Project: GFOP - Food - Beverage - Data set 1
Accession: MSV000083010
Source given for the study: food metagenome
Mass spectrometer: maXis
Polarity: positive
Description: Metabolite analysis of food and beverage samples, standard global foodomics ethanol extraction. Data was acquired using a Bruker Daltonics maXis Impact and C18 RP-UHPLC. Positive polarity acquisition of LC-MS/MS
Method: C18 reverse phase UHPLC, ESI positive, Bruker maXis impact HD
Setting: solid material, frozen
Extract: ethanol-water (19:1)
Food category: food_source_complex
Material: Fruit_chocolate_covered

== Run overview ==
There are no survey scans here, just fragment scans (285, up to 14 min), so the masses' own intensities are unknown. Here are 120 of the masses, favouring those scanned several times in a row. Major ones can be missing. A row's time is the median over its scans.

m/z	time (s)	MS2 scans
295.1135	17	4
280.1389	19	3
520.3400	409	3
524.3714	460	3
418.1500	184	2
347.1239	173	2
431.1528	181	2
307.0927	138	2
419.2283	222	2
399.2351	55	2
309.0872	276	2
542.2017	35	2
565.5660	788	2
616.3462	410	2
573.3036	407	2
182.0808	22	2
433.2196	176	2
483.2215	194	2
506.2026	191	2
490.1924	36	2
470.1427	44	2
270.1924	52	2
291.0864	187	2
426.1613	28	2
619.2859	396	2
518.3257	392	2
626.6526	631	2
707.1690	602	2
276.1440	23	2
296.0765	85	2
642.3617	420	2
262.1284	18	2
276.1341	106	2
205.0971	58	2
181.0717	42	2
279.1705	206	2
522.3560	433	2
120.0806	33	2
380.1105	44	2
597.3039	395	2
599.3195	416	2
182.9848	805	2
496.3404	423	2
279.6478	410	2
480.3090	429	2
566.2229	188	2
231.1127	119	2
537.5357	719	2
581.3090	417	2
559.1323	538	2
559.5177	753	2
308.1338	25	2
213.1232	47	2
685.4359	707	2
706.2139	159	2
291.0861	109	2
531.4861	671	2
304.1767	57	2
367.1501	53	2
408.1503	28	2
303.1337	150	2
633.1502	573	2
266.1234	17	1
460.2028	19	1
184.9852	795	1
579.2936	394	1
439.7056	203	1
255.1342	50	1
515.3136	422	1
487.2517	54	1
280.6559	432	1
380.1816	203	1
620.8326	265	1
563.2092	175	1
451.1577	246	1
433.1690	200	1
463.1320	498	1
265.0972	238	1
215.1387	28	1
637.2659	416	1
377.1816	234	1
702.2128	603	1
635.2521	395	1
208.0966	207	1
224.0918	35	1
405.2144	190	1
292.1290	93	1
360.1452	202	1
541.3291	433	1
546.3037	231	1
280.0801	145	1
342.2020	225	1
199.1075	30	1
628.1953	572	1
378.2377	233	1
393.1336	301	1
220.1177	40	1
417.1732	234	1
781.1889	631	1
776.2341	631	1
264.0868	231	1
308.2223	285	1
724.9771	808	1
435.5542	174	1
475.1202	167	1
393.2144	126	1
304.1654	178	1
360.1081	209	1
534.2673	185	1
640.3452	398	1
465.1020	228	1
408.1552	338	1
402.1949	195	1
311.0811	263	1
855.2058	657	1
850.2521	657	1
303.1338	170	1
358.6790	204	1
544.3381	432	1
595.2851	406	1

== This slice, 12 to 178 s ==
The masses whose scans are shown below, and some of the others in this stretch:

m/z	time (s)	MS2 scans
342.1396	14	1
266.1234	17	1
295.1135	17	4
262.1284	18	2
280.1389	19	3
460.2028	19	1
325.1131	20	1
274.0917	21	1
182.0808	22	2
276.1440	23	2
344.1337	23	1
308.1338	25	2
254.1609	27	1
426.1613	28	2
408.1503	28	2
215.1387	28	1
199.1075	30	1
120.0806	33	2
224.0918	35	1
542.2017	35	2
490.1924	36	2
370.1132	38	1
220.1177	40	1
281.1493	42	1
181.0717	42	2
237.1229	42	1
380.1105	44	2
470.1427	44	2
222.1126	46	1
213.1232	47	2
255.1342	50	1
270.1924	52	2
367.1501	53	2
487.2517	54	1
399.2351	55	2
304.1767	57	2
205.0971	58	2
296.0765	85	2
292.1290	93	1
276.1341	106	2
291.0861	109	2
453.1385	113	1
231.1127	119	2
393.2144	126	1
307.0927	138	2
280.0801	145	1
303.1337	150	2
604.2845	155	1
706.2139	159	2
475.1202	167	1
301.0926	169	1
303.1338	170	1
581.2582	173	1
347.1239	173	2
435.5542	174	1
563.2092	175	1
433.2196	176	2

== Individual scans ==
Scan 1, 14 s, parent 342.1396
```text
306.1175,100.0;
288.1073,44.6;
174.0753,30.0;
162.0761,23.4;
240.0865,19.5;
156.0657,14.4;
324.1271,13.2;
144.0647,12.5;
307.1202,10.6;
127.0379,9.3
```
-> Likely formula C12H23NO10 ([M+H]+, ion C12H24NO10+). Estimated probability 0.96.
Peak formulas, by exact mass: 324.1271: C12H22NO9+ (loss of H2O) | 306.1175: C12H20NO8+ (loss of 2 H2O) | 288.1073: C12H18NO7+ (loss of 3 H2O) | 240.0865: C11H14NO5+ | 174.0753: C7H12NO4+ | 162.0761: C6H12NO4+ | 156.0657: C7H10NO3+ | 144.0647: C6H10NO3+

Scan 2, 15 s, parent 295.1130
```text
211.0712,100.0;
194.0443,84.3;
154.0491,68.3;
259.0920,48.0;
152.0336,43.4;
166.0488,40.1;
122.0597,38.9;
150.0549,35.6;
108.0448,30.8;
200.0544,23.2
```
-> Likely formula C10H18N2O8 ([M+H]+, ion C10H19N2O8+). Estimated probability 0.99.
Structure candidates for C10H18N2O8 [M+H]+, most likely first: 15% NC(=O)CC(NC(C=O)C(O)C(O)C(O)CO)C(=O)O (in silico) | 12% Fructose-asparagine, NC(=O)CC(NCC(=O)C(O)C(O)C(O)CO)C(=O)O | 5% NC(=O)CC(NCC1(O)OCC(O)C(O)C1O)C(=O)O | 68% something else
Peak formulas, by exact mass: 259.0920: C10H15N2O6+ (loss of 2 H2O) | 211.0712: C9H11N2O4+ | 200.0544: C8H10NO5+ | 194.0443: C9H8NO4+ | 166.0488: C8H8NO3+ | 154.0491: C7H8NO3+ | 152.0336: C7H6NO3+ | 150.0549: C8H8NO2+ | 122.0597: C7H8NO+ | 108.0448: C6H6NO+

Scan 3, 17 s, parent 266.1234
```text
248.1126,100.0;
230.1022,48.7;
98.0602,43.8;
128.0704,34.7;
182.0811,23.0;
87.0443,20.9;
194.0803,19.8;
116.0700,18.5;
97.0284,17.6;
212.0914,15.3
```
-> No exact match. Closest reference: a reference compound, O=CC(NC(CCC(=O)O)C(=O)O)C(O)C(O)C(O)CO ([M+H]+ 310.1133), shifted by -43.9898 (-CO2). Formula C10H19NO7, [M+H]+. The scaffold is a hypothesis.
Peak formulas, by exact mass: 248.1126: C10H18NO6+ (loss of H2O) | 230.1022: C10H16NO5+ (loss of 2 H2O) | 212.0914: C10H14NO4+ (loss of 3 H2O) | 194.0803: C10H12NO3+ | 182.0811: C9H12NO3+ | 128.0704: C6H10NO2+ | 98.0602: C5H8NO+ | 97.0284: C5H5O2+

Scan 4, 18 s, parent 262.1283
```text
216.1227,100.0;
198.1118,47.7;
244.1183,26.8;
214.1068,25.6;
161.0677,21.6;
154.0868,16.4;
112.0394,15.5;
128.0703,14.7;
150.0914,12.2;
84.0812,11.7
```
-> Ion formula C11H20NO6+; adduct and structure open. Estimated probability 0.99. Class: Carboxylic acids and derivatives.
Peak formulas, by exact mass: 244.1183: C11H18NO5+ (loss of H2O) | 216.1227: C10H18NO4+ (loss of CH2O2) | 214.1068: C10H16NO4+ (loss of CH4O2) | 198.1118: C10H16NO3+ (loss of CH2O2 + H2O) | 154.0868: C8H12NO2+ | 150.0914: C9H12NO+ | 128.0703: C6H10NO2+ | 112.0394: C5H6NO2+ | 84.0812: C5H10N+

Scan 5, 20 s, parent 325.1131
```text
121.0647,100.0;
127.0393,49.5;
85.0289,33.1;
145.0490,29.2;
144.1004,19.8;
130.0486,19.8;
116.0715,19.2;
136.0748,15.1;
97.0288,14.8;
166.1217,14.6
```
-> Ion formula C12H21O10+; adduct and structure open. Estimated probability 0.99.
Peak formulas, by exact mass: 145.0490: C6H9O4+ | 127.0393: C6H7O3+ | 121.0647: C8H9O+ | 97.0288: C5H5O2+ | 85.0289: C4H5O2+

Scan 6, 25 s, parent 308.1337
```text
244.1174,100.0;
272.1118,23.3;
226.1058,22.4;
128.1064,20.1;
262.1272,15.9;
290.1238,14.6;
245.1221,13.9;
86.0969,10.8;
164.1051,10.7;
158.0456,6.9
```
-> Likely formula C12H21NO8 ([M+H]+, ion C12H22NO8+). Estimated probability 0.94. Class: Carboxylic acids and derivatives.
Structure candidates for C12H21NO8 [M+H]+, most likely first: 17% CC(C)CC(NC(=O)C1OC(O)C(O)C(O)C1O)C(=O)O (in silico) | 4% CC(C)CC(NC(=O)C(O)C(O)C(O)C(O)C=O)C(=O)O (in silico) | 79% something else
Peak formulas, by exact mass: 290.1238: C12H20NO7+ (loss of H2O) | 272.1118: C12H18NO6+ (loss of 2 H2O) | 262.1272: C11H20NO6+ (loss of CH2O2) | 244.1174: C11H18NO5+ (loss of CH2O2 + H2O) | 158.0456: C6H8NO4+ | 128.1064: C7H14NO+ | 86.0969: C5H12N+

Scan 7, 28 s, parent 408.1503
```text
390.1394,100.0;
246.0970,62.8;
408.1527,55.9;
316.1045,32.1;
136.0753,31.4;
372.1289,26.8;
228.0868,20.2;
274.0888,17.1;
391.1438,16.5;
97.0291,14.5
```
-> Likely formula C16H25NO11 ([M+H]+, ion C16H26NO11+). Estimated probability 0.74.
Peak formulas, by exact mass: 408.1527: precursor | 390.1394: C16H24NO10+ (loss of H2O) | 372.1289: C16H22NO9+ (loss of 2 H2O) | 246.0970: C10H16NO6+ | 228.0868: C10H14NO5+ | 136.0753: C8H10NO+ | 97.0291: C5H5O2+

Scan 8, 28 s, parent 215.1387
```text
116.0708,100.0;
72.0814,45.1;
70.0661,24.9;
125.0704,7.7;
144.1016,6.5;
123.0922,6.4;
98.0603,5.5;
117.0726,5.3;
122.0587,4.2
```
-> [M+H]+ of Valylproline (C10H18N2O3); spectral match. C(=O)(O)C1CCCN1C(=O)C(N)C(C)C. Belongs to Organic acids and derivatives > Carboxylic acids and derivatives.
Peak formulas, by exact mass: 125.0704: C6H9N2O+ (loss of C4H10O2) | 116.0708: C5H10NO2+ (piece *N1CCCC1C(=O)O) | 72.0814: C4H10N+ valine immonium | 70.0661: C4H8N+ pyrrolinium (proline/pyrrolidine immonium)

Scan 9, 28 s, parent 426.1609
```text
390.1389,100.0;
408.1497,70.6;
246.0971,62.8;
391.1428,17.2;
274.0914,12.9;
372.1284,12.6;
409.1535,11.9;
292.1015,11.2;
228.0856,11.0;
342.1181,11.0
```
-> Ion formula C16H28NO12+; adduct and structure open. Estimated probability 0.98.
Peak formulas, by exact mass: 408.1497: C16H26NO11+ (loss of H2O) | 390.1389: C16H24NO10+ (loss of 2 H2O) | 372.1284: C16H22NO9+ (loss of 3 H2O) | 342.1181: C15H20NO8+ | 292.1015: C11H18NO8+ | 274.0914: C11H16NO7+ | 246.0971: C10H16NO6+ | 228.0856: C10H14NO5+

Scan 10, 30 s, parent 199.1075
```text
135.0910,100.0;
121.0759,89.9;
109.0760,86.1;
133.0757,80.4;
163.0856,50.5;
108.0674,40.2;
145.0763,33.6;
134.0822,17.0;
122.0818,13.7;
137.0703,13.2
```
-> Likely formula C9H14N2O3 ([M+H]+, ion C9H15N2O3+). Estimated probability 1.00. Class: Diazines.
Structure candidates for C9H14N2O3 [M+H]+, most likely first: 36% 2-Methyl-3-(2',3',4'-trihydroxybutyl)pyrazine, Cc1nccnc1CC(O)C(O)CO | 17% 4-(6-methylpyrazin-2-yl)butane-1,2,3-triol, Cc1cncc(CC(O)C(O)CO)n1 | 47% something else
Peak formulas, by exact mass: 163.0856: C9H11N2O+ (loss of 2 H2O) | 145.0763: C9H9N2+ (loss of 3 H2O) | 137.0703: C7H9N2O+ (loss of C2H6O2) | 135.0910: C8H11N2+ (loss of CH2O2 + H2O) | 133.0757: C8H9N2+ | 121.0759: C7H9N2+ (loss of C2H6O3) | 109.0760: C6H9N2+ (loss of C3H6O3) | 108.0674: C6H8N2+•

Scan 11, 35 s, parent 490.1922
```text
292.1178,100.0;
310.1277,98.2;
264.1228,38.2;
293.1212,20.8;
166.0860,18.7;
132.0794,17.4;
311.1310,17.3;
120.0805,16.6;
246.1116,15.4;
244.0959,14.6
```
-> Likely formula C21H31NO12 ([M+H]+, ion C21H32NO12+). Estimated probability 0.98. Class: Carboxylic acids and derivatives.
Structure candidates for C21H31NO12 [M+H]+, most likely first: 24% O=C(O)C(Cc1ccccc1)NCC1(O)OCC(O)C(OC2OC(CO)C(O)C(O)C2O)C1O | 6% O=C(O)C(Cc1ccccc1)NCC1(O)OC(CO)C(OC2OC(CO)C(O)C(O)C2O)C1O (in silico) | 70% something else
Peak formulas, by exact mass: 310.1277: C15H20NO6+ | 292.1178: C15H18NO5+ | 264.1228: C14H18NO4+ | 246.1116: C14H16NO3+ | 244.0959: C14H14NO3+ | 166.0860: C9H12NO2+ | 120.0805: C8H10N+

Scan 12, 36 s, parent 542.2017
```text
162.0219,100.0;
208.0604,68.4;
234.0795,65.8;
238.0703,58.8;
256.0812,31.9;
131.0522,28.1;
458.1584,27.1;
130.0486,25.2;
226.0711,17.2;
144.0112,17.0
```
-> Formula: undetermined. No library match.

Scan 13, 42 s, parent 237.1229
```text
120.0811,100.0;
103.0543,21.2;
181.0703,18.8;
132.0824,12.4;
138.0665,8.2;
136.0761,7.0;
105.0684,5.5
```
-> Likely formula C12H16N2O3 ([M+H]+, ion C12H17N2O3+). Estimated probability 0.93.
Peak formulas, by exact mass: 136.0761: C8H10NO+ | 120.0811: C8H10N+ | 103.0543: C8H7+

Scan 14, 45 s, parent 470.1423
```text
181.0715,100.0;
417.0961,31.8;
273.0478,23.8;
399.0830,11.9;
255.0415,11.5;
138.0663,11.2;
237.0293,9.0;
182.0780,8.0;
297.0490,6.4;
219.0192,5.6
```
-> Formula: undetermined. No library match.

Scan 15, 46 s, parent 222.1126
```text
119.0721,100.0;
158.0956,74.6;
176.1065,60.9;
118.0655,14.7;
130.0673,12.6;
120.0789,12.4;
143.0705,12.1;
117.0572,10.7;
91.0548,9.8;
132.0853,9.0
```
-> Tentatively 2-(2-oxopropylamino)-3-phenylpropanoic acid, CC(=O)CNC(Cc1ccccc1)C(=O)O (C12H15NO3, [M+H]+). Estimated probability 0.63. Class: Carboxylic acids and derivatives.
Structure candidates for C12H15NO3 [M+H]+, most likely first: 63% 2-(2-oxopropylamino)-3-phenylpropanoic acid, CC(=O)CNC(Cc1ccccc1)C(=O)O | 37% something else
Peak formulas, by exact mass: 176.1065: C11H14NO+ (loss of CH2O2) | 158.0956: C11H12N+ (loss of CH2O2 + H2O) | 143.0705: C7H11O3+ (loss of C5H5N) | 119.0721: C8H9N+• | 118.0655: C8H8N+ | 117.0572: C8H7N+• | 91.0548: C7H7+

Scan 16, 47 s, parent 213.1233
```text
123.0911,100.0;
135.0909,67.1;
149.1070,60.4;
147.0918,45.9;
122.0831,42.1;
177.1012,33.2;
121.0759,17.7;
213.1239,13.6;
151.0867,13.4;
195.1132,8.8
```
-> Likely formula C10H16N2O3 ([M+H]+, ion C10H17N2O3+). Estimated probability 0.99. Class: Diazines.
Structure candidates for C10H16N2O3 [M+H]+, most likely first: 13% 4-(5,6-dimethylpyrazin-2-yl)butane-1,2,3-triol, Cc1ncc(CC(O)C(O)CO)nc1C | 6% Cc1cnc(C)c(CC(O)C(O)CO)n1 (in silico) | 3% Cc1cnc(CC(O)C(O)CO)c(C)n1 (in silico) | 78% something else
Peak formulas, by exact mass: 213.1239: precursor | 195.1132: C10H15N2O2+ (loss of H2O) | 177.1012: C10H13N2O+ (loss of 2 H2O) | 151.0867: C8H11N2O+ (loss of C2H6O2) | 149.1070: C9H13N2+ (loss of CH2O2 + H2O) | 147.0918: C9H11N2+ | 135.0909: C8H11N2+ (loss of C2H6O3) | 123.0911: C7H11N2+ (loss of C3H6O3) | 122.0831: C7H10N2+• | 121.0759: C7H9N2+ (loss of C3H8O3)

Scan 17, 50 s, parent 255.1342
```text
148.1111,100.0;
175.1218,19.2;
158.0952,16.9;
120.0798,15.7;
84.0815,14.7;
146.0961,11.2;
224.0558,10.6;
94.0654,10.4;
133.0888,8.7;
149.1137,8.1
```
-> Ion formula C12H19N2O4+; adduct and structure open. Another ion of the same compound would help confirm this. Estimated probability 0.97.
Peak formulas, by exact mass: 148.1111: C10H14N+ | 146.0961: C10H12N+ | 120.0798: C8H10N+ | 94.0654: C6H8N+ | 84.0815: C5H10N+

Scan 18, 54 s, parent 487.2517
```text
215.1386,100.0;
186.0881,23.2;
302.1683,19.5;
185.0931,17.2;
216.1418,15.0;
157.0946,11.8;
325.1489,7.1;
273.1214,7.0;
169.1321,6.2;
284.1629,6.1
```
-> Likely formula C20H34N6O8 ([M+H]+, ion C20H35N6O8+). Estimated probability 0.98.
Structure candidates for C20H34N6O8 [M+H]+, most likely first: 13% CC(N)C(=O)NC(CC(N)=O)C(=O)NC(CO)C(=O)N1CCCC1C(=O)NC(C(=O)O)C(C)C (in silico) | 8% CC(C)C(NC(=O)C1CCCN1C(=O)C(CO)NC(=O)C(CCC(N)=O)NC(=O)CN)C(=O)O (in silico) | 79% something else
Peak formulas, by exact mass: 325.1489: C14H21N4O5+ | 302.1683: C8H24N5O7+ | 215.1386: C10H19N2O3+ | 186.0881: C7H12N3O3+

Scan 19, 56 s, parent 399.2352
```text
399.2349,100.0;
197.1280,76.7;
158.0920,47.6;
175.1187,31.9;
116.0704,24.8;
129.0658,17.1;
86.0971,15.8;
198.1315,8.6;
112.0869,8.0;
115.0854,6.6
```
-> Likely formula C17H30N6O5 ([M+H]+, ion C17H31N6O5+). Estimated probability 0.98. Class: Polypeptides.
Structure candidates for C17H30N6O5 [M+H]+, most likely first: 45% CC(C)CC(NC(=O)C1CCC(=O)N1)C(=O)NC(CCCN=C(N)N)C(=O)O | 12% Pyroglutamylisoleucylarginine, CCC(C)C(NC(=O)C1CCC(=O)N1)C(=O)NC(CCCN=C(N)N)C(=O)O | 43% something else
Peak formulas, by exact mass: 399.2349: precursor | 197.1280: C10H17N2O2+ | 175.1187: C6H15N4O2+ | 158.0920: C6H12N3O2+ | 129.0658: C5H9N2O2+ | 116.0704: C5H10NO2+ | 112.0869: C5H10N3+ | 86.0971: C5H12N+

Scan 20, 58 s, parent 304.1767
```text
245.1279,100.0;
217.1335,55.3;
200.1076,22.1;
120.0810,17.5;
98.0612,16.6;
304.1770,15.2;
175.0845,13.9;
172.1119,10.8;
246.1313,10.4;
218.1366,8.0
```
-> Likely N=C(N)NCCCC1NC(=O)C(Cc2ccccc2)NC1=O or a close isomer (C15H21N5O2, [M+H]+). Estimated probability 0.79. Class: Carboxylic acids and derivatives.
Peak formulas, by exact mass: 304.1770: precursor | 245.1279: C14H17N2O2+ (loss of CH5N3) | 217.1335: C13H17N2O+ (loss of C2H5N3O) | 200.1076: C13H14NO+ | 175.0845: C8H9N5+• | 172.1119: C12H14N+ | 120.0810: C8H10N+

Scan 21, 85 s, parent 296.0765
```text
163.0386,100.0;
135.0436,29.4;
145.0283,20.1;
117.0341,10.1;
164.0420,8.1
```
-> Ion formula C13H14NO7+; adduct and structure open. Estimated probability 1.00. Class: Carboxylic acids and derivatives.
Peak formulas, by exact mass: 163.0386: C9H7O3+ | 145.0283: C9H5O2+ | 135.0436: C8H7O2+ | 117.0341: C8H5O+

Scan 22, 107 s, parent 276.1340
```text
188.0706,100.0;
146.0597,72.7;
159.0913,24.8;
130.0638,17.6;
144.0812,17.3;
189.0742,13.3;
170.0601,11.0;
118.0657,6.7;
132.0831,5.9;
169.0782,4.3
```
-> Likely Alanyl-tryptophan, CC(N)C(=O)NC(Cc1c[nH]c2ccccc12)C(=O)O or a close isomer (C14H17N3O3, [M+H]+). Estimated probability 0.71. Class: Carboxylic acids and derivatives.
Peak formulas, by exact mass: 188.0706: C11H10NO2+ (loss of C3H8N2O) | 170.0601: C11H8NO+ | 159.0913: C10H11N2+ | 146.0597: C9H8NO+ | 144.0812: C10H10N+ | 118.0657: C8H8N+

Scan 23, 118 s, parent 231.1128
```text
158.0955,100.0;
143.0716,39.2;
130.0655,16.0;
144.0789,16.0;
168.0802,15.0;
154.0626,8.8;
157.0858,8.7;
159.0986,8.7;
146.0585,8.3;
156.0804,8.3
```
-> Likely Tetrahydroharman-3-carboxylic acid, CC1NC(C(=O)O)Cc2c1[nH]c1ccccc21 (C13H14N2O2, [M+H]+). Estimated probability 0.73. Class: Harmala alkaloids.
Structure candidates for C13H14N2O2 [M+H]+, most likely first: 73% Tetrahydroharman-3-carboxylic acid, CC1NC(C(=O)O)Cc2c1[nH]c1ccccc21 | 4% CC1c2c([nH]c3ccccc23)CNC1C(=O)O | 23% something else
Peak formulas, by exact mass: 168.0802: C12H10N+ (loss of CH5NO2) | 158.0955: C11H12N+ (loss of C2H3NO2) | 156.0804: C11H10N+ (loss of C2H5NO2) | 130.0655: C9H8N+ indolylmethyl (quinolinium)

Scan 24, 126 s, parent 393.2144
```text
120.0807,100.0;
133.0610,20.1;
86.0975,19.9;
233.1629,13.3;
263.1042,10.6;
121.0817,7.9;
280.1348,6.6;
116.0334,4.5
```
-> [M+H]+ of C19H28N4O5; a weak lead is Leu-Phe-Asn, CC(C)CC(N)C(=O)NC(Cc1ccccc1)C(=O)NC(CC(N)=O)C(=O)O or something close to it. Estimated probability 0.52. Class: Polypeptides.
Structure candidates for C19H28N4O5 [M+H]+, most likely first: 8% Leu-Phe-Asn, CC(C)CC(N)C(=O)NC(Cc1ccccc1)C(=O)NC(CC(N)=O)C(=O)O | 4% Ile-Phe-Asn, CCC(C)C(N)C(=O)NC(Cc1ccccc1)C(=O)NC(CC(N)=O)C(=O)O | 88% something else
Peak formulas, by exact mass: 263.1042: C16H13N3O+• | 133.0610: C4H9N2O3+ | 120.0807: C8H10N+ | 116.0334: C4H6NO3+

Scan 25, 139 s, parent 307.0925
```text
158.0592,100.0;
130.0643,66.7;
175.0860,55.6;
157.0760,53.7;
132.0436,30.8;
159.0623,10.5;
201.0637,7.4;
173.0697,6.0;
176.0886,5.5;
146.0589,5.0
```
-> Likely formula C14H14N2O6 ([M+H]+, ion C14H15N2O6+). Estimated probability 0.96.
Peak formulas, by exact mass: 175.0860: C10H11N2O+ | 158.0592: C10H8NO+ | 157.0760: C10H9N2+ | 132.0436: C8H6NO+ | 130.0643: C9H8N+

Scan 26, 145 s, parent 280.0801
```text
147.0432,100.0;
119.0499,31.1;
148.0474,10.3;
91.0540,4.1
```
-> Ion formula C13H14NO6+; adduct and structure open. Estimated probability 0.99. Class: Carboxylic acids and derivatives.
Peak formulas, by exact mass: 147.0432: C9H7O2+ | 119.0499: C8H7O+ | 91.0540: C7H7+

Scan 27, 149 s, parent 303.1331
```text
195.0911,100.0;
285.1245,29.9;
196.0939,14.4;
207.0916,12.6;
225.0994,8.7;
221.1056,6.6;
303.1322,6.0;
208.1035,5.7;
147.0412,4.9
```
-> Tentatively Aspergillspin B, OCC(O)C(O)CC(O)c1nccc2c1[nH]c1ccccc12 (C16H18N2O4, [M+H]+). Estimated probability 0.62. Class: Harmala alkaloids.
Structure candidates for C16H18N2O4 [M+H]+, most likely first: 62% Aspergillspin B, OCC(O)C(O)CC(O)c1nccc2c1[nH]c1ccccc12 | 38% something else
Peak formulas, by exact mass: 303.1322: precursor | 285.1245: C16H17N2O3+ (loss of H2O) | 207.0916: C14H11N2+ | 195.0911: C13H11N2+

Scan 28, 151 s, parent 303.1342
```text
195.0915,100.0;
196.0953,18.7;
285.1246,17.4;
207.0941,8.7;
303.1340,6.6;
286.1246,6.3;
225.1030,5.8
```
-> Best ion formula, uncertain: C16H19N2O4+. Another ion of the same compound would help confirm this. Estimated probability 0.68.
Peak formulas, by exact mass: 303.1340: precursor | 285.1246: C16H17N2O3+ (loss of H2O) | 225.1030: C14H13N2O+ (loss of C2H6O3) | 195.0915: C13H11N2+

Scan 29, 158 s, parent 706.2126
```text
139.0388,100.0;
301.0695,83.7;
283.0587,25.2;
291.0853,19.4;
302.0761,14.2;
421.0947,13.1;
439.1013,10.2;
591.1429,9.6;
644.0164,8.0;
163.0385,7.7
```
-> Best ion formula, uncertain: C36H36NO14+. Estimated probability 0.51.
Peak formulas, by exact mass: 439.1013: C23H19O9+ | 421.0947: C26H15NO5+• | 301.0695: C16H13O6+ | 291.0853: C15H15O6+ | 283.0587: C16H11O5+ | 163.0385: C9H7O3+ | 139.0388: C7H7O3+

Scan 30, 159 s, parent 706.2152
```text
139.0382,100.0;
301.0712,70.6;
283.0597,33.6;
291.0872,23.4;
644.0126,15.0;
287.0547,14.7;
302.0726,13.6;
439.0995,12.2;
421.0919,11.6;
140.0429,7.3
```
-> Best ion formula, uncertain: C36H36NO14+. Estimated probability 0.51.
Peak formulas, by exact mass: 421.0919: C23H17O8+ | 301.0712: C16H13O6+ | 291.0872: C15H15O6+ | 287.0547: C15H11O6+ | 283.0597: C16H11O5+ | 139.0382: C7H7O3+

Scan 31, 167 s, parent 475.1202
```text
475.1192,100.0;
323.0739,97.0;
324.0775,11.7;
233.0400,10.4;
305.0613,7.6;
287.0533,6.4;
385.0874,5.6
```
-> Candidate ion formulas, none certain: C19H27N2O8S2+, score 0.10. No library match.

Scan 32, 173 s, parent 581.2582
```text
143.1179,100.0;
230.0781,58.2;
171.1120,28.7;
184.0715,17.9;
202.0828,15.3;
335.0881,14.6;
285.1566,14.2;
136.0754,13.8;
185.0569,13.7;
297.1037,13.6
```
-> Fragments with one fitting formula: 143.1179 C7H15N2O+. Formula: undetermined. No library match.

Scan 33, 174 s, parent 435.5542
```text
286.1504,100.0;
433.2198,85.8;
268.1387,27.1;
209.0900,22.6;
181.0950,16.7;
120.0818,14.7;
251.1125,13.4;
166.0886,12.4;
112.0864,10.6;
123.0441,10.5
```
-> Fragments with one fitting formula: 123.0441 C7H7O2+, 112.0864 C5H10N3+. Formula: undetermined. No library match.

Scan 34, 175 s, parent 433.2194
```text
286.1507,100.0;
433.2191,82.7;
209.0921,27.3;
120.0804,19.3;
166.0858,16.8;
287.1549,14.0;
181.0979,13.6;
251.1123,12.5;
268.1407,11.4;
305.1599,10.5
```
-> Likely formula C20H28N6O5 ([M+H]+, ion C20H29N6O5+). Estimated probability 0.97. Class: Polypeptides.
Structure candidates, most likely first: 14% N=C(N)NCCCC(NC(=O)C1CCC(=O)N1)C(=O)NC(Cc1ccccc1)C(=O)O as [M+H]+ (in silico) | 4% Glu-Arg-Phe, NC(N)=NCCCC(NC(=O)C(N)CCC(=O)O)C(=O)NC(Cc1ccccc1)C(=O)O as [M+H-H2O]+ | 82% something else
Peak formulas, by exact mass: 433.2191: precursor | 305.1599: C15H21N4O3+ | 286.1507: C11H20N5O4+ | 268.1407: C11H18N5O3+ | 209.0921: C10H13N2O3+ | 181.0979: C9H13N2O2+ | 166.0858: C9H12NO2+ | 120.0804: C8H10N+

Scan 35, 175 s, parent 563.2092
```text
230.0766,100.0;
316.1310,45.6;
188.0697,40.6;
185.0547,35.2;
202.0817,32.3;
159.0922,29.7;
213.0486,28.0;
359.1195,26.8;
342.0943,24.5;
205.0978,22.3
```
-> Likely formula C24H30N6O10 ([M+H]+, ion C24H31N6O10+). Estimated probability 0.98. Class: Polypeptides.
Structure candidates for C24H30N6O10 [M+H]+, most likely first: 16% NC(=O)CC(NC(=O)C(N)CC(=O)O)C(=O)NC(CCC(=O)O)C(=O)NC(Cc1c[nH]c2ccccc12)C(=O)O (in silico) | 5% NC(=O)CC(N)C(=O)NC(CC(=O)O)C(=O)NC(CCC(=O)O)C(=O)NC(Cc1c[nH]c2ccccc12)C(=O)O (in silico) | 79% something else
Peak formulas, by exact mass: 359.1195: C13H19N4O8+ | 230.0766: C8H12N3O5+ | 205.0978: C11H13N2O2+ | 202.0817: C7H12N3O4+ | 188.0697: C11H10NO2+ | 185.0547: C7H9N2O4+ | 159.0922: C10H11N2+

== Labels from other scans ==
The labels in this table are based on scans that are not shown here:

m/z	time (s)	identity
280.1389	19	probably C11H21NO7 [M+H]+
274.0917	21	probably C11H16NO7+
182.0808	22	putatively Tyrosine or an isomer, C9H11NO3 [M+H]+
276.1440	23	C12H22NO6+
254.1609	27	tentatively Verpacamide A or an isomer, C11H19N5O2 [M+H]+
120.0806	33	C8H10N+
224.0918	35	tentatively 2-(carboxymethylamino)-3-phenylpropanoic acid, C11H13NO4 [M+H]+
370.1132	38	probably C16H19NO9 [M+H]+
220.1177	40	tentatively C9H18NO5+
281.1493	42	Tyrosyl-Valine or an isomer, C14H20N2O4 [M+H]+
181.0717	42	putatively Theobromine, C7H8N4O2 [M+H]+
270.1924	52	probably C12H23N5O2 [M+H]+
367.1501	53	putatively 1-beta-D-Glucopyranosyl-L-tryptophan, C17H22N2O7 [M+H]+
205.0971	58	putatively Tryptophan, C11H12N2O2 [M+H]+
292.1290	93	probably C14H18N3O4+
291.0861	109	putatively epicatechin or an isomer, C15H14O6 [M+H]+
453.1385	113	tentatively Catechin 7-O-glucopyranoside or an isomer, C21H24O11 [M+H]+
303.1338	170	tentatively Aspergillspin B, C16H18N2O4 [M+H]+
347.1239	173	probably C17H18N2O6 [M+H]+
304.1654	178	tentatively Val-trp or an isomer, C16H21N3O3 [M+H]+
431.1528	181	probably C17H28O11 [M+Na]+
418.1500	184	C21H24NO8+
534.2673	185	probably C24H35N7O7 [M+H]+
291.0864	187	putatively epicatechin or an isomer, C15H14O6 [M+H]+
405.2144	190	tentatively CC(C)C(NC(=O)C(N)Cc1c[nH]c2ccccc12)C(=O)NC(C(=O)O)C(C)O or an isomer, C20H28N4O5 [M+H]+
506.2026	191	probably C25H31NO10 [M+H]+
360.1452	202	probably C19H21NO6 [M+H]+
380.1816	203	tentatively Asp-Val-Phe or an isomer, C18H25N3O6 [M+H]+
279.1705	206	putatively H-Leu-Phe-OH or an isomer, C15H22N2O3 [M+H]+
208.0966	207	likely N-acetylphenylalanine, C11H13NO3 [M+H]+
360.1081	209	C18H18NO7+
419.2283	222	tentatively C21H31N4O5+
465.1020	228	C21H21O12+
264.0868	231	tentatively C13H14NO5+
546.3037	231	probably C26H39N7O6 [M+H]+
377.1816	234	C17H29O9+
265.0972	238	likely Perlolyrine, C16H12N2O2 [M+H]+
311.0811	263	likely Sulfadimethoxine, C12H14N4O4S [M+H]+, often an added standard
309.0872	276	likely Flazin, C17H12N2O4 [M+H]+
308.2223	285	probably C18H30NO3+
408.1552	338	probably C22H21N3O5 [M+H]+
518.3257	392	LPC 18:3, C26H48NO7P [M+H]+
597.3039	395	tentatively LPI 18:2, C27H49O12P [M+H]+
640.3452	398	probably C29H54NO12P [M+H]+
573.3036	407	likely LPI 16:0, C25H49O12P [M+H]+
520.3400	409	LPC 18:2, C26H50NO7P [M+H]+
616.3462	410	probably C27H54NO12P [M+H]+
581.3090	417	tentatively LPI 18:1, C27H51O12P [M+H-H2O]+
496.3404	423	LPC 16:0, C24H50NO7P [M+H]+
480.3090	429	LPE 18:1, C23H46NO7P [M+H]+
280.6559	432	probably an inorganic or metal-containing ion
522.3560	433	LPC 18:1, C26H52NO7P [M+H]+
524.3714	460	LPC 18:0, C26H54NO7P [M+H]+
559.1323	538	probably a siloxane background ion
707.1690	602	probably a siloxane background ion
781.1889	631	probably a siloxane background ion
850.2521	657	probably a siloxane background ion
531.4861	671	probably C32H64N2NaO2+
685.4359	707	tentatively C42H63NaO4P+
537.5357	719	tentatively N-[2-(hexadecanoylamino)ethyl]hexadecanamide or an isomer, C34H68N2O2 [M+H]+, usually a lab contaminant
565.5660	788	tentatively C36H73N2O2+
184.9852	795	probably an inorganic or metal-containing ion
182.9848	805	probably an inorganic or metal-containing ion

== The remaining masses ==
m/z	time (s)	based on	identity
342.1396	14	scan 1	probably C12H23NO10 [M+H]+
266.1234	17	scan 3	probably C10H19NO7 [M+H]+
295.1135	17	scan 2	probably C10H18N2O8 [M+H]+
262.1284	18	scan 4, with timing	probably [M+H-H2O]+ of the molecule that gives 280.1389 (C11H21NO7)
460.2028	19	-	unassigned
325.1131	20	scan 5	C12H21O10+
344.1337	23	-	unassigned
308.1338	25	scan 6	probably C12H21NO8 [M+H]+
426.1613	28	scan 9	C16H28NO12+
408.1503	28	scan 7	probably C16H25NO11 [M+H]+
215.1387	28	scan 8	putatively Valylproline, C10H18N2O3 [M+H]+
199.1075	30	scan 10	probably C9H14N2O3 [M+H]+
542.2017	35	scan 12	unassigned
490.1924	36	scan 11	probably C21H31NO12 [M+H]+
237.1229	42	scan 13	probably C12H16N2O3 [M+H]+
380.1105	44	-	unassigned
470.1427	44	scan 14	unassigned
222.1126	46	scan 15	tentatively 2-(2-oxopropylamino)-3-phenylpropanoic acid, C12H15NO3 [M+H]+
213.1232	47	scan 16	probably C10H16N2O3 [M+H]+
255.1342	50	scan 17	probably C12H19N2O4+
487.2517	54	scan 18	probably C20H34N6O8 [M+H]+
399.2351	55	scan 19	probably C17H30N6O5 [M+H]+
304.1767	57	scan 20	likely N=C(N)NCCCC1NC(=O)C(Cc2ccccc2)NC1=O or an isomer, C15H21N5O2 [M+H]+
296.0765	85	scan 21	C13H14NO7+
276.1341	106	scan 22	likely Alanyl-tryptophan or an isomer, C14H17N3O3 [M+H]+
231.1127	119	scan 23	likely Tetrahydroharman-3-carboxylic acid, C13H14N2O2 [M+H]+
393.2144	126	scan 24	tentatively Leu-Phe-Asn or an isomer, C19H28N4O5 [M+H]+
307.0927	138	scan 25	probably C14H14N2O6 [M+H]+
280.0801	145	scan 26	C13H14NO6+
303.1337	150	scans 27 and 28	tentatively Aspergillspin B, C16H18N2O4 [M+H]+
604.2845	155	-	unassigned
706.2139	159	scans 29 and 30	tentatively C36H36NO14+
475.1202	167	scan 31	unassigned
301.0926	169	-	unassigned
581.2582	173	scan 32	unassigned
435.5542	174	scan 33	unassigned
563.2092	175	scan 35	probably C24H30N6O10 [M+H]+
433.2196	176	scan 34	probably C20H28N6O5 [M+H]+
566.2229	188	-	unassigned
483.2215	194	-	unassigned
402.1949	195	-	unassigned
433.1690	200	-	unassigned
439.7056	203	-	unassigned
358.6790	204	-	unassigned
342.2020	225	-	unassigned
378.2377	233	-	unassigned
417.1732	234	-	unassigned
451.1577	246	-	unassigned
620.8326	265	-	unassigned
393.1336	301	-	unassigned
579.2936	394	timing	probably [M+H-H2O]+ of the molecule that gives 597.3039 (tentatively LPI 18:2)
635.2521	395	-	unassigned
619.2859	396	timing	probably [M+Na]+ of the molecule that gives 597.3039 (tentatively LPI 18:2)
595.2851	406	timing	probably [M+Na]+ of the molecule that gives 573.3036 (likely LPI 16:0)
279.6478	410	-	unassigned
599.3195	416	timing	probably [M+H]+ of the molecule that gives 581.3090 (tentatively LPI 18:1)
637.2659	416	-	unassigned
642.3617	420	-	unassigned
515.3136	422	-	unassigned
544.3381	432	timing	probably [M+Na]+ of the molecule that gives 522.3560 (LPC 18:1)
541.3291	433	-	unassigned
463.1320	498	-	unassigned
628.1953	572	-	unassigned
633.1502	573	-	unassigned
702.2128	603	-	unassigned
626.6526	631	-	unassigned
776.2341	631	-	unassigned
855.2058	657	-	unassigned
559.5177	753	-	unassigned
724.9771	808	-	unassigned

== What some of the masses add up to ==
- At 19 s, 2 masses probably come from one molecule, C11H21NO7: 280.1389 [M+H]+ and 262.1284 [M+H-H2O]+.
- At 395 s, 3 masses probably come from one molecule, tentatively LPI 18:2 (C27H49O12P): 597.3039 [M+H]+, 619.2859 [M+Na]+ and 579.2936 [M+H-H2O]+.
- At 407 s, 2 masses probably come from one molecule, likely LPI 16:0 (C25H49O12P): 573.3036 [M+H]+ and 595.2851 [M+Na]+.
- At 417 s, 2 masses probably come from one molecule, tentatively LPI 18:1 (C27H51O12P): 581.3090 [M+H-H2O]+ and 599.3195 [M+H]+.
- At 433 s, 2 masses probably come from one molecule, LPC 18:1 (C26H52NO7P): 522.3560 [M+H]+ and 544.3381 [M+Na]+.